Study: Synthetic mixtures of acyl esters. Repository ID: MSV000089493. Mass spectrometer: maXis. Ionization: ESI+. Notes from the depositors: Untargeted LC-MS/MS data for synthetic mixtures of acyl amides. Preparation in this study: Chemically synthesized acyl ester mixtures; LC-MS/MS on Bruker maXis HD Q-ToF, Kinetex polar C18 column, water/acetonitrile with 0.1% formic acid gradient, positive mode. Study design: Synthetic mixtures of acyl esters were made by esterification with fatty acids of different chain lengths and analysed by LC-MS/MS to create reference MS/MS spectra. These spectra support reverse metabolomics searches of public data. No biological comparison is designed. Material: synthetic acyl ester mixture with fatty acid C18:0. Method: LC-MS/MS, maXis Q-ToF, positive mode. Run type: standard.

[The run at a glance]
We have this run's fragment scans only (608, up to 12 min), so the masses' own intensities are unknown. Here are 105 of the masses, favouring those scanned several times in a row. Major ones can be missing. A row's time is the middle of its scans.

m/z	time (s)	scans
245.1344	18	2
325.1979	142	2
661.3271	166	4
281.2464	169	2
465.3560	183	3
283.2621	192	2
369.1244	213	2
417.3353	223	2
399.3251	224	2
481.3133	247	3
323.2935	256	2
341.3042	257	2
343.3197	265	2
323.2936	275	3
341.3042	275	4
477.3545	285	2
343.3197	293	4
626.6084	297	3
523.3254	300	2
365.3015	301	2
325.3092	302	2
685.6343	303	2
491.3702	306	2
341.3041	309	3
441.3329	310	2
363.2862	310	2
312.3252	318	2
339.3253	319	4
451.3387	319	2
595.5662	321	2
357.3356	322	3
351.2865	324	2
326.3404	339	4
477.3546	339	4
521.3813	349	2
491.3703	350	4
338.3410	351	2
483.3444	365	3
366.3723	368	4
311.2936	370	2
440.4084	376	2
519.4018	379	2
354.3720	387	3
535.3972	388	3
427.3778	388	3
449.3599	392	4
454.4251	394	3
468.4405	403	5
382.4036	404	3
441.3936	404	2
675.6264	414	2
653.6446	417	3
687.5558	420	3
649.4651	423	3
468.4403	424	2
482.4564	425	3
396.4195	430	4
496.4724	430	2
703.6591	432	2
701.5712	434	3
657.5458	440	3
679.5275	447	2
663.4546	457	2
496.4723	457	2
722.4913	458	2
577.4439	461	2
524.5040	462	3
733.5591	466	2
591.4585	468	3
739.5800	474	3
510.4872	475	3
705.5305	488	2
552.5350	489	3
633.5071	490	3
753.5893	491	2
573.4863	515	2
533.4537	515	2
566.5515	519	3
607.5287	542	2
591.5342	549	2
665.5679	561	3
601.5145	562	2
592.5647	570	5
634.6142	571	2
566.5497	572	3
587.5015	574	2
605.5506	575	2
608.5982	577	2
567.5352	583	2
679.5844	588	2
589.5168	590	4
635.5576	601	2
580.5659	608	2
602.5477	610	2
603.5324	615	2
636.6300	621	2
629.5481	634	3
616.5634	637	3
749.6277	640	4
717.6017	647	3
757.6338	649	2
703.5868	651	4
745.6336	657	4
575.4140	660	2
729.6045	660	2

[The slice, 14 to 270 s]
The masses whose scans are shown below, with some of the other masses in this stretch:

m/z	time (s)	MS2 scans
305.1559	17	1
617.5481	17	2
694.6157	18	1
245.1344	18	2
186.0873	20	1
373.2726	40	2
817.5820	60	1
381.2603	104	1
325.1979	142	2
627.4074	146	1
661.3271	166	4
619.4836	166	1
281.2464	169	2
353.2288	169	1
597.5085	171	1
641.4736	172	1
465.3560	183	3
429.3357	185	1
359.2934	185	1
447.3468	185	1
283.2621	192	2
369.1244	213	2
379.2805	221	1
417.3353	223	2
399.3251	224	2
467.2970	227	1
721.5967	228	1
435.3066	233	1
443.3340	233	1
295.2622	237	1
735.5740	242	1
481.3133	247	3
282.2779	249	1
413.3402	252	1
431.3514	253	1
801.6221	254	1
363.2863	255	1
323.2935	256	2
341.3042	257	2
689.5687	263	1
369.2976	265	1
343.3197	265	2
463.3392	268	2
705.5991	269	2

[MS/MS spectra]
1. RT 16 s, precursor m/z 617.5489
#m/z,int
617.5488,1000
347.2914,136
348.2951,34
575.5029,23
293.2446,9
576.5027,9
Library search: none. Formula candidates: C40H73O4+ 0.21.

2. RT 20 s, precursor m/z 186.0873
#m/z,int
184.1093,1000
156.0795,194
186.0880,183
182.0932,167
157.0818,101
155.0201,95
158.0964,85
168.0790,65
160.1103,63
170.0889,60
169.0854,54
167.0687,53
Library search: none. Formula: undetermined. Low-mass fragments fit 169.0854 C9H13O3+.

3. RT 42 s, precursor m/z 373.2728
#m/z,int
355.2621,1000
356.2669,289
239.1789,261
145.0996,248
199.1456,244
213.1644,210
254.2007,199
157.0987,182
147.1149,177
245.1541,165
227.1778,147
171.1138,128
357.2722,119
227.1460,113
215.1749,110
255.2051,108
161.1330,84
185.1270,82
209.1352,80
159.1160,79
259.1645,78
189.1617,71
Ion C24H37O3+, likely [M+H]+ of C24H36O3; structure open.

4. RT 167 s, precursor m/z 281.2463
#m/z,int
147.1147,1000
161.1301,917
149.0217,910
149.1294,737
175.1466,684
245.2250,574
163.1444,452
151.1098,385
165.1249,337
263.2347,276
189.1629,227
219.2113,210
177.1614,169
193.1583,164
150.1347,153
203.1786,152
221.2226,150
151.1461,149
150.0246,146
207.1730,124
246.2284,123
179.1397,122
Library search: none. Formula: undetermined. Mass differences fit H2O to 263.2347, C2H4O2 to 221.2226.

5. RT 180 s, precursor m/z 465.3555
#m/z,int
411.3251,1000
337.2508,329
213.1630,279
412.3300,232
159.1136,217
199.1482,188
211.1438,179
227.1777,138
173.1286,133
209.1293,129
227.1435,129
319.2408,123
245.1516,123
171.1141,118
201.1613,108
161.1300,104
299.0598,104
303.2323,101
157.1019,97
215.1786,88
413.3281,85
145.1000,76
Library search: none. Formula: undetermined. Low-mass fragments fit 145.1000 C11H13+.

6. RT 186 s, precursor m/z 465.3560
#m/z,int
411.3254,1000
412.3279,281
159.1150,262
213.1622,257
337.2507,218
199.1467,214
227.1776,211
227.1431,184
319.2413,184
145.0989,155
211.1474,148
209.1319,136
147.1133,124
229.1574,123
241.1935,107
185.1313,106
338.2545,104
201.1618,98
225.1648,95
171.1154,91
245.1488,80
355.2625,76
Ion formula probably C28H49O5+.

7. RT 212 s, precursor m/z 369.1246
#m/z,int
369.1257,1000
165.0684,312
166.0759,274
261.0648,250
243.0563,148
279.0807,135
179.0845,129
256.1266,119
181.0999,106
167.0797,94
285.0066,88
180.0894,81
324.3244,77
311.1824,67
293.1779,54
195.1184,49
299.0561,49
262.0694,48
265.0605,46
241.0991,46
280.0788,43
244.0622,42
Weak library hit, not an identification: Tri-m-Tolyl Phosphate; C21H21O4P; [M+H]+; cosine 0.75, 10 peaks. Formula: undetermined.

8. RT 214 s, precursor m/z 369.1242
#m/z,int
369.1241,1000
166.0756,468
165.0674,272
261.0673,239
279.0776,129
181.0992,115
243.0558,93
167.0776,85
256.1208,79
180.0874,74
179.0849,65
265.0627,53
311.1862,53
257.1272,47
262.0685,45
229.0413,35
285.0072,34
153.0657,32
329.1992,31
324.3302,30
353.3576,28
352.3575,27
Ion formula probably C21H22O4P+. A better scan would help confirm this.
Peaks: 153.0657 C5H14O3P+; 166.0756 C13H10+•; 179.0849 C14H11+; 181.0992 C14H13+; 279.0776 C21H11O+; 369.1241 C21H22O4P+ precursor
Structure candidates for C21H21O4P [M+H]+, most likely first: Tri-o-tolyl phosphate, Cc1ccccc1OP(=O)(Oc1ccccc1C)Oc1ccccc1C, p=0.15; Tris(4-methylphenyl) phosphate, Cc1ccc(OP(=O)(Oc2ccc(C)cc2)Oc2ccc(C)cc2)cc1, p=0.10; Tri-m-Tolyl Phosphate, Cc1cccc(OP(=O)(Oc2cccc(C)c2)Oc2cccc(C)c2)c1, p=0.09; other, p=0.66

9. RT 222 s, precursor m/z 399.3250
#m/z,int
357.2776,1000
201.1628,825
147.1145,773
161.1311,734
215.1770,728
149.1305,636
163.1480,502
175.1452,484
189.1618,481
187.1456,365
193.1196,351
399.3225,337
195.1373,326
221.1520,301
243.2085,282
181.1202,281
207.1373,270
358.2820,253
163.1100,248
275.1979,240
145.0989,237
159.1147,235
Ion formula probably C27H43O2+. Likely class: Steroids and steroid derivatives.
Peaks: 149.1305 C11H17+; 159.1147 C12H15+; 161.1311 C12H17+; 163.1100 C11H15O+; 181.1202 C11H17O2+; 189.1618 C14H21+; 195.1373 C12H19O2+; 201.1628 C15H21+; 207.1373 C13H19O2+; 215.1770 C16H23+; 221.1520 C14H21O2+; 243.2085 C18H27+; 275.1979 C18H27O2+; 357.2776 C24H37O2+; 399.3225 C27H43O2+ precursor

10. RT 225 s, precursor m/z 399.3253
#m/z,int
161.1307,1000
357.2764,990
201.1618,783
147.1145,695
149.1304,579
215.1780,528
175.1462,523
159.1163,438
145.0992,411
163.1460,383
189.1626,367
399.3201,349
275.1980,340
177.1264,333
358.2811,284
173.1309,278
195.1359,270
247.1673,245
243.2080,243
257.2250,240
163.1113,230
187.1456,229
Ion formula probably C27H43O2+. Likely class: Steroids and steroid derivatives.
Peaks: 145.0992 C11H13+; 149.1304 C11H17+; 159.1163 C12H15+; 161.1307 C12H17+; 163.1113 C11H15O+; 163.1460 C12H19+; 173.1309 C13H17+; 175.1462 C13H19+; 177.1264 C12H17O+; 189.1626 C14H21+; 195.1359 C12H19O2+; 201.1618 C15H21+; 215.1780 C16H23+; 243.2080 C18H27+; 247.1673 C16H23O2+; 257.2250 C19H29+; 275.1980 C18H27O2+; 357.2764 C24H37O2+; 399.3201 C27H43O2+ precursor
Structure candidates for C27H46O4 [M+H-2H2O]+, most likely first: CC(C)OC(=O)CCC(C)C1CCC2C3C(O)CC4CC(O)CCC4(C)C3CCC12C, p=0.08; CC(C)OC(=O)CCC(C)C1CCC2C3CC(O)C4CC(O)CCC4(C)C3CCC12C (in silico), p=0.06; CC(C)OC1CC2CC(O)CCC2(C)C2CCC3(C)C(C(C)CCC(=O)O)CCC3C12, p=0.05; CC(C)OC1CCC2(C)C(C1)CC(O)C1C2CCC2(C)C(C(C)CCC(=O)O)CCC12, p=0.04; other, p=0.77

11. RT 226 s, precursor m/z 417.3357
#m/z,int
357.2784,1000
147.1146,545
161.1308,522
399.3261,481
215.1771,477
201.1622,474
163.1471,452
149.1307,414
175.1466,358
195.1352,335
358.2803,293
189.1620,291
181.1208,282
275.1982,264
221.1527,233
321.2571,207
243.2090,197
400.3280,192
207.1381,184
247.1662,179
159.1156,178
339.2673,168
The ion is C27H45O3+. Likely class: Steroids and steroid derivatives.
Peaks: 149.1307 C11H17+; 159.1156 C12H15+; 161.1308 C12H17+; 163.1471 C12H19+; 175.1466 C13H19+; 181.1208 C11H17O2+; 189.1620 C14H21+; 201.1622 C15H21+; 215.1771 C16H23+; 221.1527 C14H21O2+; 243.2090 C18H27+; 275.1982 C18H27O2+; 339.2673 C24H35O+
Structure candidates for C27H46O4 [M+H-H2O]+, most likely first: CC(C)OC(=O)CCC(C)C1CCC2C3CC(O)C4CC(O)CCC4(C)C3CCC12C (in silico), p=0.12; CC(C)OC(=O)CCC(C)C1CCC2C3C(O)CC4CC(O)CCC4(C)C3CCC12C, p=0.12; CC(C)OC1CC2CC(O)CCC2(C)C2CCC3(C)C(C(C)CCC(=O)O)CCC3C12, p=0.06; other, p=0.70

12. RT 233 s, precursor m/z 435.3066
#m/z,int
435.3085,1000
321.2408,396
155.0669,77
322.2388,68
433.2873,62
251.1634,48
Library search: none. Formula candidates: C21H43N2O7+ 0.09.

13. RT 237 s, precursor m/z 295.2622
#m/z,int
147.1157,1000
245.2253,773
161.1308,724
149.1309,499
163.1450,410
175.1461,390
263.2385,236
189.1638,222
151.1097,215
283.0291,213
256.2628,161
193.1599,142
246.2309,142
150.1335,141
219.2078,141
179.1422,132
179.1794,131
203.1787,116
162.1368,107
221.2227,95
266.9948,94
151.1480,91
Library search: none. Formula candidates: C19H35O2+ 0.24. Low-mass fragments fit 149.1309 C11H17+.

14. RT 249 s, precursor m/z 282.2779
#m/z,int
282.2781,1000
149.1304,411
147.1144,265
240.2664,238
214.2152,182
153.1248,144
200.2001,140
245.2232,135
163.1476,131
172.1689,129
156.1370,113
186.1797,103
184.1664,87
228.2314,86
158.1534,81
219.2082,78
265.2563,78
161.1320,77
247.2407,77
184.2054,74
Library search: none. Formula: undetermined. Mass differences fit C2H2O to 240.2664. Low-mass fragments fit 172.1689 C10H22NO+, 158.1534 C9H20NO+, 156.1370 C9H18NO+.

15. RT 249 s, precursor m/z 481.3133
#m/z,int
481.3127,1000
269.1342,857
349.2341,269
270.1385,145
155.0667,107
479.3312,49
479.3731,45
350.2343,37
Ion C25H46NaO7+, likely [M+Na]+ of C25H46O7; structure open.
Peaks: 155.0667 C6H12NaO3+; 269.1342 C12H22NaO5+; 349.2341 C19H34NaO4+; 481.3127 C25H46NaO7+ precursor

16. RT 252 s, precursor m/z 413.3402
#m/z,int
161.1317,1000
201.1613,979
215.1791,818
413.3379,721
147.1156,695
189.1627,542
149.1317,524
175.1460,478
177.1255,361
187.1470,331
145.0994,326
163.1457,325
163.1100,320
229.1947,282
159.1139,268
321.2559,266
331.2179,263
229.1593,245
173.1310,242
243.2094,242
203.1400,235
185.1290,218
Ion formula probably C28H45O2+. A better scan would help confirm this.
Peaks: 145.0994 C11H13+; 147.1156 C11H15+; 149.1317 C11H17+; 161.1317 C12H17+; 163.1100 C11H15O+; 173.1310 C13H17+; 175.1460 C13H19+; 177.1255 C12H17O+; 187.1470 C14H19+; 189.1627 C14H21+; 243.2094 C18H27+; 413.3379 C28H45O2+ precursor

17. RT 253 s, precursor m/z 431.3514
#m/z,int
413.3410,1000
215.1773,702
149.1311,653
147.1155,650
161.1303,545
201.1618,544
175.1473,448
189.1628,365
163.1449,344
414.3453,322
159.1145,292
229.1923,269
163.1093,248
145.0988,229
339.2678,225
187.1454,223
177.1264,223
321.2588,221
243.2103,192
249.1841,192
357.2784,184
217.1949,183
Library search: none. Formula: undetermined. Low-mass fragments fit 149.1311 C11H17+, 147.1155 C11H15+.

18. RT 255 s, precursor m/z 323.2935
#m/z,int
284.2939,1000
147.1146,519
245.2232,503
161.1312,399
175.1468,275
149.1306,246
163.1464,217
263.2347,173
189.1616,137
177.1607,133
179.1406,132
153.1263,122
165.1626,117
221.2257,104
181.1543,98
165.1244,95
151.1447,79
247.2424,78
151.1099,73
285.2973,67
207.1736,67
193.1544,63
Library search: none. Formula: undetermined. Low-mass fragments fit 165.1626 C12H21+, 163.1464 C12H19+, 153.1263 C10H17O+.

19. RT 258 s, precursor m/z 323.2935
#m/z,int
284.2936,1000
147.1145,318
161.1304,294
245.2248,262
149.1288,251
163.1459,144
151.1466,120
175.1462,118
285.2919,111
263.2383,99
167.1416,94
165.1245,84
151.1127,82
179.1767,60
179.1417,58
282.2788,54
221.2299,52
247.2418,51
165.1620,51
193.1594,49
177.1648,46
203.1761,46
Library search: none. Formula: undetermined. Low-mass fragments fit 165.1620 C12H21+, 151.1466 C11H19+.

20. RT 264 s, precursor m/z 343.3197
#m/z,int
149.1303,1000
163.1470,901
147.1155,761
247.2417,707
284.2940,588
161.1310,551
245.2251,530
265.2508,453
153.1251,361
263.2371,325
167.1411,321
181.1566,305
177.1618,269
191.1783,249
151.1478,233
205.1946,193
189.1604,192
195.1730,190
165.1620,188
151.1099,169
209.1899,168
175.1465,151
Ion C21H43O3+, likely [M+H]+ of C21H42O3; structure open.
Peaks: 147.1155 C11H15+; 151.1099 C10H15O+; 151.1478 C11H19+; 161.1310 C12H17+; 163.1470 C12H19+; 165.1620 C12H21+; 167.1411 C11H19O+; 175.1465 C13H19+; 177.1618 C13H21+; 181.1566 C12H21O+; 245.2251 C18H29+; 265.2508 C18H33O+

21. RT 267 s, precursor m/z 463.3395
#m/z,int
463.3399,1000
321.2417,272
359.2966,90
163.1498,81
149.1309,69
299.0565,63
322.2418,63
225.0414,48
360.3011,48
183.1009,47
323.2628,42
Ion formula probably C28H47O5+. A better scan would help confirm this.

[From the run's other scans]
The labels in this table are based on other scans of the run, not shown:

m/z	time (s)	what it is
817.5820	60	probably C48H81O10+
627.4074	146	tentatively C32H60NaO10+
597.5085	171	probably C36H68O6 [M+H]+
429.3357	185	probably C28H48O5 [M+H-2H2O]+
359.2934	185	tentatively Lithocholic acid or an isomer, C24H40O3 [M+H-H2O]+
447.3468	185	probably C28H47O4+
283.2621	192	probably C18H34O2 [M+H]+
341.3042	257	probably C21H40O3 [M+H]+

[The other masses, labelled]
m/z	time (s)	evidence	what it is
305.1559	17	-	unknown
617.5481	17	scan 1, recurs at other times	unknown (perhaps background, or a peak's tail)
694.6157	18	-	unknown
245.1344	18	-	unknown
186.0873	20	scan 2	unknown
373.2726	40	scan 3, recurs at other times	probably C24H36O3 [M+H]+ (perhaps background, or a peak's tail)
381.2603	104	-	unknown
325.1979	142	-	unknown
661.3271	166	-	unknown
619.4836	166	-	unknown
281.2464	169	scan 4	unknown
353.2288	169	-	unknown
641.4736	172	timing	probably [M+2Na-H]+ of the molecule that gives 597.5085 (C36H68O6)
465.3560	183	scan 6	tentatively C28H49O5+
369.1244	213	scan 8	tentatively C21H22O4P+
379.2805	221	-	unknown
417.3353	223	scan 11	C27H45O3+
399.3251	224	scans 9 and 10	tentatively C27H43O2+
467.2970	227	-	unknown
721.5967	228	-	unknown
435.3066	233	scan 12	unknown
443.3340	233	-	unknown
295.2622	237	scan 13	unknown
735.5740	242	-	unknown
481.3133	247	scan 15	probably C25H46O7 [M+Na]+
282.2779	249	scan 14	unknown
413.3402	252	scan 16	tentatively C28H45O2+
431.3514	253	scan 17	unknown
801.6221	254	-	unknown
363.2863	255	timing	probably [M+Na]+ of the molecule that gives 341.3042 (C21H40O3)
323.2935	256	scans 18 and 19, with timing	probably [M+H-H2O]+ of the molecule that gives 341.3042 (C21H40O3)
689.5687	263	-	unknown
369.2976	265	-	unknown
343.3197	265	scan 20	probably C21H42O3 [M+H]+
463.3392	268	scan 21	tentatively C28H47O5+
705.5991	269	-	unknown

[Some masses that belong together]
- At 171 s, 2 masses probably come from one molecule, C36H68O6: 597.5085 [M+H]+ and 641.4736 [M+2Na-H]+.
- At 257 s, 3 masses probably come from one molecule, C21H40O3: 341.3042 [M+H]+, 363.2863 [M+Na]+ and 323.2935 [M+H-H2O]+.